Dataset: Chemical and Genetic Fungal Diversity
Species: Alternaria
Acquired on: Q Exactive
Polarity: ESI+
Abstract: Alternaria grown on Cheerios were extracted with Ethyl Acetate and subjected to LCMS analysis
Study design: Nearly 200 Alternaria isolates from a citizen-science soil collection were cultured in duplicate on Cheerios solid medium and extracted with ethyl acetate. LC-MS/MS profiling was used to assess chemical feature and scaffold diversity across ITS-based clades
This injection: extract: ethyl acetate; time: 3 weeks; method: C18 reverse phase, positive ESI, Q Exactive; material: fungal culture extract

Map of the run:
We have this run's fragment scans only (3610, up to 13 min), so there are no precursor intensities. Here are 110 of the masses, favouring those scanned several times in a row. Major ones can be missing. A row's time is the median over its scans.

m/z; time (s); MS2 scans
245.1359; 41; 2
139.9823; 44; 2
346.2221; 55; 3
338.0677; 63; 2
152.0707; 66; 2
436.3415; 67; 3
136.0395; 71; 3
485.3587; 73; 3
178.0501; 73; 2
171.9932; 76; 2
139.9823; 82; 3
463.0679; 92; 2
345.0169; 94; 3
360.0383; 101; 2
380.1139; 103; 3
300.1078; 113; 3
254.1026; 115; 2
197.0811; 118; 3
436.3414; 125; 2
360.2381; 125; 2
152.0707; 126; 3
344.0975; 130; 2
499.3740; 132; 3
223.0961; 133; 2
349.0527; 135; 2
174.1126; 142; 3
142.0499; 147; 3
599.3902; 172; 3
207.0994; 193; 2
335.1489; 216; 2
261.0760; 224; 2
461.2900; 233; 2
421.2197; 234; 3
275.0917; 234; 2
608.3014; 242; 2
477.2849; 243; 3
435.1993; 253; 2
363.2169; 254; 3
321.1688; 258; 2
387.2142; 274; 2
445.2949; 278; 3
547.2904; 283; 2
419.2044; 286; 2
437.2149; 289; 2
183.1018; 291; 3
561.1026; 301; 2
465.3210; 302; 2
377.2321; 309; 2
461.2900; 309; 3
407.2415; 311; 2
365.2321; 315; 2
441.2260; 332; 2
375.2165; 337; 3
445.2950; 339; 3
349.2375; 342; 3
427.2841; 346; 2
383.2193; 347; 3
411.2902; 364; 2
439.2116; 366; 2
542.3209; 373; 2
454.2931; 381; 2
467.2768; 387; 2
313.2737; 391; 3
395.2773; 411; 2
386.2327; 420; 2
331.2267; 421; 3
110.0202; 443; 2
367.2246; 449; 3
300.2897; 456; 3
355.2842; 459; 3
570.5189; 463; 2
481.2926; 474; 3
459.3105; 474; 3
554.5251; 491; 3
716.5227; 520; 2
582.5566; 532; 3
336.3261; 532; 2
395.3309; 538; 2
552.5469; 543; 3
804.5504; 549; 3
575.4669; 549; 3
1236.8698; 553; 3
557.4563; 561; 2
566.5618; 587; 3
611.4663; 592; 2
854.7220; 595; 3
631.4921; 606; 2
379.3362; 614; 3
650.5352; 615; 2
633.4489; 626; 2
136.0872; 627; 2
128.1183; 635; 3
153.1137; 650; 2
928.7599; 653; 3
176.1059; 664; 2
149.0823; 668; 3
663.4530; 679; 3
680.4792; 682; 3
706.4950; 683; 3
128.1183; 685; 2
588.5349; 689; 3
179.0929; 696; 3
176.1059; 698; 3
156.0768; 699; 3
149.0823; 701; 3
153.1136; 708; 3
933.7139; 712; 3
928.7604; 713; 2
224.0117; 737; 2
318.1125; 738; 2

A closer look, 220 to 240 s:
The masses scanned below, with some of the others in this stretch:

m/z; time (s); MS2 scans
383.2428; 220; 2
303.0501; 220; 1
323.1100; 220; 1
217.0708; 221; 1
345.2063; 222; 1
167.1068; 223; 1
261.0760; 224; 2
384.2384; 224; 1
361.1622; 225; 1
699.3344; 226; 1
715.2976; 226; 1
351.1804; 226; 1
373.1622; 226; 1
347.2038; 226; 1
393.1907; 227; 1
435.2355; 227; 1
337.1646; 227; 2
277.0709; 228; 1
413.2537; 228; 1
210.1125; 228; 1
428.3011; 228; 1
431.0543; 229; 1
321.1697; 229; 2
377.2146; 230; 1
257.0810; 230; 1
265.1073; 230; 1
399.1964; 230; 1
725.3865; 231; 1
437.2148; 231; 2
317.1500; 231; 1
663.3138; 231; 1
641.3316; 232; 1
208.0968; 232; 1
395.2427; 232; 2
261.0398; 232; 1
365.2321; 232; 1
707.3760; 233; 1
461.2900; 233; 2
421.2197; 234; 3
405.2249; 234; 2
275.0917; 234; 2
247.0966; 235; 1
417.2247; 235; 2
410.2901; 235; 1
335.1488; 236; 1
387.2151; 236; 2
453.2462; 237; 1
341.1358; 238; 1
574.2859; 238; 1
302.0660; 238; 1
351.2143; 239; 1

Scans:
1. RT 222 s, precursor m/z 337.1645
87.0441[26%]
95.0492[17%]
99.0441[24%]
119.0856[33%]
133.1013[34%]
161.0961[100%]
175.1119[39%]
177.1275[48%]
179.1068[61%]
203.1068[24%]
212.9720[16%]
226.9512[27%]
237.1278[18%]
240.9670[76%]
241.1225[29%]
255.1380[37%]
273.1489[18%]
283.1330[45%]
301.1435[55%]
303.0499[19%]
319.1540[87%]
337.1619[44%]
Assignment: Ion C18H25O6+, likely [M+H]+ of C18H24O6; structure open.
Chance of each structure for C18H24O6 [M+H]+: Dihydrotetrodecamycin, CC1OC(=O)C2=C1OC1C(O)C3(O)CCCCC3C(C)(C2=O)C1C, p=0.05 | CC(CCC(=O)O)C1=CCC2(C)OC3=C(CC12)C(=O)C(O)CC3O (in silico), p=0.03 | none of these, p=0.92
Fragment ions: 87.0441 C4H7O2+ | 95.0492 C6H7O+ | 99.0441 C5H7O2+ | 119.0856 C9H11+ | 133.1013 C10H13+ | 161.0961 C11H13O+ | 175.1119 C12H15O+ | 177.1275 C12H17O+ | 179.1068 C11H15O2+ | 203.1068 C13H15O2+ | 237.1278 C17H17O+ | 241.1225 C16H17O2+ | 255.1380 C17H19O2+ | 273.1489 C17H21O3+ | 283.1330 C18H19O3+ | 301.1435 C18H21O4+ | 319.1540 C18H23O5+ | 337.1619 precursor

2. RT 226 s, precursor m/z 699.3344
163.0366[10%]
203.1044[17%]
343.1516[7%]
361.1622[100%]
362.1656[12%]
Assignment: Ion C36H52NaO12+, likely [2M+Na]+ of C18H26O6; structure open. This ion alone may not settle the call.
Fragment ions: 163.0366 C7H8NaO3+ | 203.1044 C11H16NaO2+ | 343.1516 C18H24NaO5+ | 361.1622 C18H26NaO6+

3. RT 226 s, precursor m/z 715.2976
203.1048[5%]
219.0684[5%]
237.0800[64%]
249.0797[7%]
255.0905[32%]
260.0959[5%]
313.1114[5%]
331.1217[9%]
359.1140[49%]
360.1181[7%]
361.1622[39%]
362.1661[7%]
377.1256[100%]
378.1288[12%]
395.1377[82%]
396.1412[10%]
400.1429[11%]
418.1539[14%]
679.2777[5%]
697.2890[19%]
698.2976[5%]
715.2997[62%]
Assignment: Formula C36H44F2N4O7S ([M+H]+), rings plus double bonds: 16. No structure assigned.
Fragment ions: 400.1429 C18H26NO7S+ | 679.2777 C36H41F2N4O5S+ | 697.2890 C36H43F2N4O6S+ | 715.2997 precursor

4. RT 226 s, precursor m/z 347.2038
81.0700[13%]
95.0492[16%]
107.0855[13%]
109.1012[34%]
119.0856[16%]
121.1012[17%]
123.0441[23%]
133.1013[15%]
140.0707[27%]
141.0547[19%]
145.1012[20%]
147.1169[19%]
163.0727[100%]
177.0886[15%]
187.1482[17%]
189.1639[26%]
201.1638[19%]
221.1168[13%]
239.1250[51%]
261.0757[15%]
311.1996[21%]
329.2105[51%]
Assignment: [M+H]+ of C13H26N6O5; a weak lead is COCNc1nc(N(COC)COC)nc(N(COC)COC)n1 or something close to it. A better scan would help confirm this.
Chance of each structure for C13H26N6O5 [M+H]+: COCNc1nc(N(COC)COC)nc(N(COC)COC)n1, p=0.31 | none of these, p=0.69
Fragment ions: 81.0700 C6H9+ | 95.0492 C6H7O+ | 107.0855 C8H11+ | 109.1012 C8H13+ | 119.0856 C9H11+ | 123.0441 C7H7O2+ | 140.0707 C7H10NO2+ | 141.0547 C7H9O3+ | 163.0727 C6H7N6+ | 177.0886 C7H9N6+ | 221.1168 C11H15N3O2+•

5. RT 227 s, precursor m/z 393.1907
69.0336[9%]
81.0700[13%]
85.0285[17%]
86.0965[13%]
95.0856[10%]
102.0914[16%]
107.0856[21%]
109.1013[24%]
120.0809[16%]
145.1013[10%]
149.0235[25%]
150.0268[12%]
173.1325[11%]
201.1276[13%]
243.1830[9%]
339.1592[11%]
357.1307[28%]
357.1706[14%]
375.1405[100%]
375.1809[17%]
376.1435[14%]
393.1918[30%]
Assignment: Neutral losses: H2O to 375.1809, 2 H2O to 357.1706, 3 H2O to 339.1592. Small ions: 173.1325 C13H17+, 145.1013 C11H13+, 120.0809 C8H10N+, 109.1013 C8H13+, 107.0856 C8H11+, 102.0914 C5H12NO+, 95.0856 C7H11+, 86.0965 C5H12N+, 85.0285 C4H5O2+, 81.0700 C6H9+, 69.0336 C4H5O+. No confident formula. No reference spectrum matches.

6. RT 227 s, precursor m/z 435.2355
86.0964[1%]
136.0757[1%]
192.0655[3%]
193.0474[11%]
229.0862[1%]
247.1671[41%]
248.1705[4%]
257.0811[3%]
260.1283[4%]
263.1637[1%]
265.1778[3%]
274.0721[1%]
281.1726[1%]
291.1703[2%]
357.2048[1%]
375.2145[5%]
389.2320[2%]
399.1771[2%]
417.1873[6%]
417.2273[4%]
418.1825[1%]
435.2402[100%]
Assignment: Neutral losses: C2H4O2 to 375.2145. No confident formula. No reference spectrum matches.

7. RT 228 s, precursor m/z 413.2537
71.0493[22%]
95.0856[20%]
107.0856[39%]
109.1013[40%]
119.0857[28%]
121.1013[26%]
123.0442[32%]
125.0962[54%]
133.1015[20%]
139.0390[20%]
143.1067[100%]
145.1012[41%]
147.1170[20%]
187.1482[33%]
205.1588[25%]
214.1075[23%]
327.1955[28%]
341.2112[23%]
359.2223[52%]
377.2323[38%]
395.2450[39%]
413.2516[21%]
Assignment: Ion formula C22H37O7+; adduct and structure open. Class: Prenol lipids.
Fragment ions: 71.0493 C4H7O+ | 95.0856 C7H11+ | 107.0856 C8H11+ | 109.1013 C8H13+ | 119.0857 C9H11+ | 123.0442 C7H7O2+ | 125.0962 C8H13O+ | 133.1015 C10H13+ | 139.0390 C7H7O3+ | 143.1067 C8H15O2+ | 145.1012 C11H13+ | 147.1170 C11H15+ | 187.1482 C14H19+ | 205.1588 C14H21O+ | 327.1955 C21H27O3+ | 341.2112 C22H29O3+ | 359.2223 C22H31O4+ | 377.2323 C22H33O5+ | 413.2516 precursor

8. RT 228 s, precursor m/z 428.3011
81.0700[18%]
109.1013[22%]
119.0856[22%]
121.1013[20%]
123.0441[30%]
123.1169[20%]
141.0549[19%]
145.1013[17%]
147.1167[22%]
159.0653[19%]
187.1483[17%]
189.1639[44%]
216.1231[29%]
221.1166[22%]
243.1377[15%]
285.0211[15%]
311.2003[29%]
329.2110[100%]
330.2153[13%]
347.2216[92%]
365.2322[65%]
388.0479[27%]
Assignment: Ion formula C23H42NO6+; adduct and structure open.
Fragment ions: 81.0700 C6H9+ | 109.1013 C8H13+ | 119.0856 C9H11+ | 123.0441 C7H7O2+ | 123.1169 C9H15+ | 141.0549 C7H9O3+ | 145.1013 C11H13+ | 147.1167 C11H15+ | 159.0653 C7H11O4+ | 187.1483 C14H19+ | 189.1639 C14H21+ | 216.1231 C10H18NO4+ | 221.1166 C13H17O3+ | 311.2003 C21H27O2+ | 329.2110 C21H29O3+ | 347.2216 C21H31O4+ | 365.2322 C21H33O5+

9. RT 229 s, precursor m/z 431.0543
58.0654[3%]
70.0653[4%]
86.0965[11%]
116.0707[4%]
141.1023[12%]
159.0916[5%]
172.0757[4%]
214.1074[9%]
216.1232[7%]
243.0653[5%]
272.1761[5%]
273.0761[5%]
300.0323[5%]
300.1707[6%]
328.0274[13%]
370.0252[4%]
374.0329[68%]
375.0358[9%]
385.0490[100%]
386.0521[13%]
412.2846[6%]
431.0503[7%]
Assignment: Ion C19H15N2O8S+, likely [M+H]+ of C19H14N2O8S; structure open.
Fragment ions: 172.0757 C11H10NO+ | 243.0653 C14H11O4+ | 273.0761 C15H13O5+ | 300.0323 C15H10NO4S+ | 328.0274 C16H10NO5S+ | 374.0329 C17H12NO7S+ | 385.0490 C18H13N2O6S+ | 431.0503 precursor

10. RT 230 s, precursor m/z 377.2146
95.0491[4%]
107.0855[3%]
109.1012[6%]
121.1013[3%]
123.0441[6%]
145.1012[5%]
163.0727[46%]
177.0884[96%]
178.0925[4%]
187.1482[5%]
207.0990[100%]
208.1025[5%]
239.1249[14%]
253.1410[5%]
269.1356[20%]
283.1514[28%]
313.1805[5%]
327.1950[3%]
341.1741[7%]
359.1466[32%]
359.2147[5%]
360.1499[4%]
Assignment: C14H28N6O6, [M+H]+: C(OC)N(COC)c1nc(N(CO)COC)nc(N(COC)COC)n1 or an isomer (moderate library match).
Fragment ions: 95.0491 C6H7O+ | 107.0855 C8H11+ | 109.1012 C8H13+ | 163.0727 C6H7N6+ | 177.0884 C7H9N6+ | 207.0990 C8H11N6O+ | 239.1249 C8H19N2O6+ | 283.1514 C11H19N6O3+

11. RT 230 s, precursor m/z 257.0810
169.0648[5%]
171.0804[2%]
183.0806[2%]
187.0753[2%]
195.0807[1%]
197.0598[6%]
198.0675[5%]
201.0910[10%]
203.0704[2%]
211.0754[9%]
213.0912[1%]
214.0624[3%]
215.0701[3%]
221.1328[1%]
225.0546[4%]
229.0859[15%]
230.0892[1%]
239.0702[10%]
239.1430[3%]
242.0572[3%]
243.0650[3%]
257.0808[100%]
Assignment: Ion formula C15H13O4+; adduct and structure open.
Fragment ions: 169.0648 C12H9O+ | 171.0804 C12H11O+ | 183.0806 C13H11O+ | 187.0753 C12H11O2+ | 195.0807 C14H11O+ | 197.0598 C13H9O2+ | 198.0675 C13H10O2+• | 201.0910 C13H13O2+ | 203.0704 C12H11O3+ | 211.0754 C14H11O2+ | 213.0912 C14H13O2+ | 214.0624 C13H10O3+• | 215.0701 C13H11O3+ | 225.0546 C14H9O3+ | 229.0859 C14H13O3+ | 239.0702 C15H11O3+ | 242.0572 C14H10O4+• | 243.0650 C14H11O4+ | 257.0808 precursor

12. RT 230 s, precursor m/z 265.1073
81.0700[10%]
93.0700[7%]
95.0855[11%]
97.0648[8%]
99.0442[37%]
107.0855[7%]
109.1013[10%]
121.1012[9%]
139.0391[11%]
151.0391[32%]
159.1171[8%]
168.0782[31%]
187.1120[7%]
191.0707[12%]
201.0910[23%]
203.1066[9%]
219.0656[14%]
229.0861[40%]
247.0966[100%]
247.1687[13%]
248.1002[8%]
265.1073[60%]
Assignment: Ion formula C14H17O5+; adduct and structure open.
Fragment ions: 81.0700 C6H9+ | 93.0700 C7H9+ | 95.0855 C7H11+ | 97.0648 C6H9O+ | 99.0442 C5H7O2+ | 107.0855 C8H11+ | 109.1013 C8H13+ | 139.0391 C7H7O3+ | 151.0391 C8H7O3+ | 159.1171 C12H15+ | 168.0782 C9H12O3+• | 187.1120 C13H15O+ | 191.0707 C11H11O3+ | 201.0910 C13H13O2+ | 203.1066 C13H15O2+ | 219.0656 C12H11O4+ | 229.0861 C14H13O3+ | 247.0966 C14H15O4+ | 265.1073 precursor

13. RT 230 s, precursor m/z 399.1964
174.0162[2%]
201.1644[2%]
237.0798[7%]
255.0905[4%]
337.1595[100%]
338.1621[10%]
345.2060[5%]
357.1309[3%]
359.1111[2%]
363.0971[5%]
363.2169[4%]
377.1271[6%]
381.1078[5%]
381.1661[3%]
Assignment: Comes out with scan 10, and the two masses fit one molecule, C14H28N6O6, as [M+H]+ there and [M+Na]+ here. Likely COCN(CO)c1nc(N(COC)COC)nc(N(COC)COC)n1 (C14H28N6O6, [M+Na]+). Class: Organonitrogen compounds. This ion alone may not settle the call.
Fragment ions: 237.0798 C4H14N4NaO6+ | 337.1595 C12H22N6NaO4+

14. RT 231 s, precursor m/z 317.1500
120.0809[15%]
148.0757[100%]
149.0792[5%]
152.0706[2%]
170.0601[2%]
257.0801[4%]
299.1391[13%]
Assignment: Ion formula probably C17H21N2O4+.
Fragment ions: 120.0809 C8H10N+ | 148.0757 C9H10NO+ | 299.1391 C17H19N2O3+

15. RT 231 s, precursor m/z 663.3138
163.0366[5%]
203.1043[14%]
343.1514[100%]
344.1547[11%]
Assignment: Ion formula C36H48NaO10+; adduct and structure open.
Fragment ions: 163.0366 C7H8NaO3+ | 203.1043 C11H16NaO2+ | 343.1514 C18H24NaO5+

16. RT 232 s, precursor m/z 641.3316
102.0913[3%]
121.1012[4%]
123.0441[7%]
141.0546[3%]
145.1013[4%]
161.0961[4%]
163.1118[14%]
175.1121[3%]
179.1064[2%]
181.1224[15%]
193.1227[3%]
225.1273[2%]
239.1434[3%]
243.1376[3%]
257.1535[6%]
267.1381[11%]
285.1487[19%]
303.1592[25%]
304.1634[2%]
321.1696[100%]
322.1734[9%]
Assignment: Ion formula C36H49O10+; adduct and structure open.
Fragment ions: 123.0441 C7H7O2+ | 145.1013 C11H13+ | 163.1118 C11H15O+ | 181.1224 C11H17O2+ | 257.1535 C17H21O2+ | 267.1381 C18H19O2+ | 285.1487 C18H21O3+ | 303.1592 C18H23O4+ | 321.1696 C18H25O5+

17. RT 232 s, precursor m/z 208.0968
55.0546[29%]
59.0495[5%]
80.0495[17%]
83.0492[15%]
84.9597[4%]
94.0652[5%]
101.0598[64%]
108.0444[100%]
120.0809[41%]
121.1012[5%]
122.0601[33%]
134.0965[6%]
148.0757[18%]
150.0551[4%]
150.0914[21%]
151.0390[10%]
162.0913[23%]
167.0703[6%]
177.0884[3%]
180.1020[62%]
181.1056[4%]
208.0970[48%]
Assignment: Ion formula C11H14NO3+; adduct and structure open.
Chance of each structure: 5-[2-formyl-5-(hydroxymethyl)pyrrol-1-yl]pentanoic acid, O=Cc1ccc(CO)n1CCCCC(=O)O as [M+H-H2O]+ (in silico), p=0.06 | CC(C)C1C(=O)OCc2ccc(C=O)n21 as [M+H]+, p=0.06 | CC(CC(=O)O)Cn1c(C=O)ccc1CO as [M+H-H2O]+ (in silico), p=0.03 | none of these, p=0.85
Fragment ions: 55.0546 C4H7+ | 59.0495 C3H7O+ | 80.0495 C5H6N+ | 83.0492 C5H7O+ | 94.0652 C6H8N+ | 101.0598 C5H9O2+ | 108.0444 C6H6NO+ | 120.0809 C8H10N+ | 122.0601 C7H8NO+ | 134.0965 C9H12N+ | 148.0757 C9H10NO+ | 150.0914 C9H12NO+ | 151.0390 C8H7O3+ | 162.0913 C10H12NO+ | 167.0703 C9H11O3+ | 180.1020 C10H14NO2+ | 208.0970 precursor

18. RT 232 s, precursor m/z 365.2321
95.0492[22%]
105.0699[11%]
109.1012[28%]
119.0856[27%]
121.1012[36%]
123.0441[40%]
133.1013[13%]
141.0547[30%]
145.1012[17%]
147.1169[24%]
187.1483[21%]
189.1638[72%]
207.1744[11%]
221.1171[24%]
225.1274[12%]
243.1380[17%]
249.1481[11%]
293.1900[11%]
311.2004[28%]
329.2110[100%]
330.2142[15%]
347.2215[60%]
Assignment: Ion formula C21H33O5+; adduct and structure open.
Fragment ions: 95.0492 C6H7O+ | 105.0699 C8H9+ | 109.1012 C8H13+ | 119.0856 C9H11+ | 123.0441 C7H7O2+ | 133.1013 C10H13+ | 141.0547 C7H9O3+ | 145.1012 C11H13+ | 147.1169 C11H15+ | 187.1483 C14H19+ | 189.1638 C14H21+ | 207.1744 C14H23O+ | 221.1171 C13H17O3+ | 249.1481 C15H21O3+ | 293.1900 C21H25O+ | 311.2004 C21H27O2+ | 329.2110 C21H29O3+ | 347.2215 C21H31O4+

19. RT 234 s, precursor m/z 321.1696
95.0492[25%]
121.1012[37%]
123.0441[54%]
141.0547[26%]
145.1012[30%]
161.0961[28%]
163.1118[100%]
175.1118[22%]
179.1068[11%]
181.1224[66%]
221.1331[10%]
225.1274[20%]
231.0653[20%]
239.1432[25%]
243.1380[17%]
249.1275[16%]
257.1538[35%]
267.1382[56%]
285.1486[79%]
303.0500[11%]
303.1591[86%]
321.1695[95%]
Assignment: Appears at about the same time as scan 2, and the two masses fit one molecule, C18H26O6, as [2M+Na]+ there and [M+H-H2O]+ here. So this ion is probably C18H25O5+.
Fragment ions: 95.0492 C6H7O+ | 123.0441 C7H7O2+ | 141.0547 C7H9O3+ | 145.1012 C11H13+ | 161.0961 C11H13O+ | 163.1118 C11H15O+ | 175.1118 C12H15O+ | 179.1068 C11H15O2+ | 181.1224 C11H17O2+ | 221.1331 C17H17+ | 225.1274 C16H17O+ | 239.1432 C17H19O+ | 243.1380 C16H19O2+ | 249.1275 C18H17O+ | 257.1538 C17H21O2+ | 267.1382 C18H19O2+ | 285.1486 C18H21O3+ | 303.1591 C18H23O4+ | 321.1695 precursor

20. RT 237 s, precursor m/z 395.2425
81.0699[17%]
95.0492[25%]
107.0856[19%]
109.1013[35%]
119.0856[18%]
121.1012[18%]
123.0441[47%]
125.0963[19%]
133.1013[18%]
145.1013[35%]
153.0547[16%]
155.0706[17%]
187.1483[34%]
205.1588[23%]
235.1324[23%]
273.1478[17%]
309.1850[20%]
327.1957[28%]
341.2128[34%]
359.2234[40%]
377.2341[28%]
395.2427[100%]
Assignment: Ion C22H35O6+, likely [M+H]+ of C22H34O6; structure open.
Fragment ions: 81.0699 C6H9+ | 95.0492 C6H7O+ | 107.0856 C8H11+ | 109.1013 C8H13+ | 119.0856 C9H11+ | 123.0441 C7H7O2+ | 125.0963 C8H13O+ | 133.1013 C10H13+ | 145.1013 C11H13+ | 153.0547 C8H9O3+ | 155.0706 C8H11O3+ | 187.1483 C14H19+ | 205.1588 C14H21O+ | 235.1324 C14H19O3+ | 309.1850 C21H25O2+ | 327.1957 C21H27O3+ | 395.2427 precursor

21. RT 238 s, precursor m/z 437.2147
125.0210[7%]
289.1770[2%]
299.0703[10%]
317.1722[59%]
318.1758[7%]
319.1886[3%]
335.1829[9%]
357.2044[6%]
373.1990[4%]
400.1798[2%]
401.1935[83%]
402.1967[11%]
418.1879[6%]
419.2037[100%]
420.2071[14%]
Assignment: Neutral losses: H2O to 419.2037, 2 H2O to 401.1935. Formula candidates: C21H34NaO8+ 0.73. If right, neutral C21H34O8, [M+Na]+. Under C21H34NaO8+: peaks explained: 419.2037 C21H32NaO7+, 373.1990 C20H30NaO5+, 357.2044 C20H30NaO4+, 335.1829 C17H28NaO5+, 317.1722 C17H26NaO4+, 125.0210 C4H6NaO3+. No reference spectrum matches.

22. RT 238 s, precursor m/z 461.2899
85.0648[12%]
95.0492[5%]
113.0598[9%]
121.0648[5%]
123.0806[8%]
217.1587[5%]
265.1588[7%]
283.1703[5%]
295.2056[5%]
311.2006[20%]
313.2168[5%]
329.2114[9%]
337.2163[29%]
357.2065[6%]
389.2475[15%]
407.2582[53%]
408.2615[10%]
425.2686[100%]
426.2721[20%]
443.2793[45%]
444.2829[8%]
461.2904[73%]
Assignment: Ion C27H41O6+, likely [M+H]+ of C27H40O6; structure open. Class: Steroids and steroid derivatives.
Fragment ions: 85.0648 C5H9O+ | 95.0492 C6H7O+ | 113.0598 C6H9O2+ | 121.0648 C8H9O+ | 123.0806 C8H11O+ | 217.1587 C15H21O+ | 283.1703 C19H23O2+ | 295.2056 C21H27O+ | 311.2006 C21H27O2+ | 313.2168 C21H29O2+ | 329.2114 C21H29O3+ | 357.2065 C22H29O4+ | 389.2475 C27H33O2+ | 407.2582 C27H35O3+ | 425.2686 C27H37O4+ | 443.2793 C27H39O5+ | 461.2904 precursor

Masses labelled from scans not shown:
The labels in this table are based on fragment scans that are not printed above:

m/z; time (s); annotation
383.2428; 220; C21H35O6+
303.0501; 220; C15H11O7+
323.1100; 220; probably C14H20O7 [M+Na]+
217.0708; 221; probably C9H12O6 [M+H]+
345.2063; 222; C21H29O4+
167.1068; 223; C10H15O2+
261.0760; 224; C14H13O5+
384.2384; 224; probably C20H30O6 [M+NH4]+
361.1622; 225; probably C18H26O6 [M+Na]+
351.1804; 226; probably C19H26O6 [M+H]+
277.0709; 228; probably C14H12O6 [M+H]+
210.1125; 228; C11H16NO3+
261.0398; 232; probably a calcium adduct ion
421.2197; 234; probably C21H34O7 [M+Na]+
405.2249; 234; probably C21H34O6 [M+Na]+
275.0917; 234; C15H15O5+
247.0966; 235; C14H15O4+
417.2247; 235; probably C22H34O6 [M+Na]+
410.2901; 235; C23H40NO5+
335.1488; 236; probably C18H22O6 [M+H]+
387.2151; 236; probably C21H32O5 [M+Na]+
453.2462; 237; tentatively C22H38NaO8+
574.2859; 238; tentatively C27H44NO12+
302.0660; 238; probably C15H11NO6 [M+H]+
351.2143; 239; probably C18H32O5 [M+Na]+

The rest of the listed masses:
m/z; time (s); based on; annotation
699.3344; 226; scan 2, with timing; probably [2M+Na]+ of the molecule that gives 361.1622 (C18H26O6)
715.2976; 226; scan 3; probably C36H44F2N4O7S [M+H]+
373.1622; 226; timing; probably [M+Na]+ of the molecule that gives 351.1804 (C19H26O6)
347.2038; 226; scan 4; tentatively COCNc1nc(N(COC)COC)nc(N(COC)COC)n1 or an isomer, C13H26N6O5 [M+H]+, usually a lab contaminant
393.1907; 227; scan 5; not assigned
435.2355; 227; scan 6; not assigned
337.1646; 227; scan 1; probably C18H24O6 [M+H]+
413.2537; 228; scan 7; C22H37O7+
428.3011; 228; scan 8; C23H42NO6+
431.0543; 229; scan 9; probably C19H14N2O8S [M+H]+
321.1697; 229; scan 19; C18H25O5+
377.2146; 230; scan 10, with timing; probably [M+H]+ of the molecule that gives 399.1964 (likely COCN(CO)c1nc(N(COC)COC)nc(N(COC)COC)n1), usually a lab contaminant
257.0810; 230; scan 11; C15H13O4+
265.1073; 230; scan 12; C14H17O5+
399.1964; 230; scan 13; likely COCN(CO)c1nc(N(COC)COC)nc(N(COC)COC)n1, C14H28N6O6 [M+Na]+, usually a lab contaminant
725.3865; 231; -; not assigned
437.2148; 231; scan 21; not assigned
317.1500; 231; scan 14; tentatively C17H21N2O4+
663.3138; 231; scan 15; C36H48NaO10+
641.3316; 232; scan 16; C36H49O10+
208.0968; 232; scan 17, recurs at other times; C11H14NO3+ (perhaps background, or a peak's tail)
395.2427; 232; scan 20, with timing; probably [M+H]+ of the molecule that gives 417.2247 (C22H34O6)
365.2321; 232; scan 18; C21H33O5+
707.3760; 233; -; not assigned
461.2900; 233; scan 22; probably C27H40O6 [M+H]+
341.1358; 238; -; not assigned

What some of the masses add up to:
- At 225 s, 2 masses probably come from one molecule, C18H26O6: 361.1622 [M+Na]+ and 699.3344 [2M+Na]+.
- At 226 s, 2 masses probably come from one molecule, C19H26O6: 351.1804 [M+H]+ and 373.1622 [M+Na]+.
- At 230 s, 2 masses probably come from one molecule, likely COCN(CO)c1nc(N(COC)COC)nc(N(COC)COC)n1 (C14H28N6O6), usually a lab contaminant: 399.1964 [M+Na]+ and 377.2146 [M+H]+.
- At 235 s, 2 masses probably come from one molecule, C22H34O6: 417.2247 [M+Na]+ and 395.2427 [M+H]+.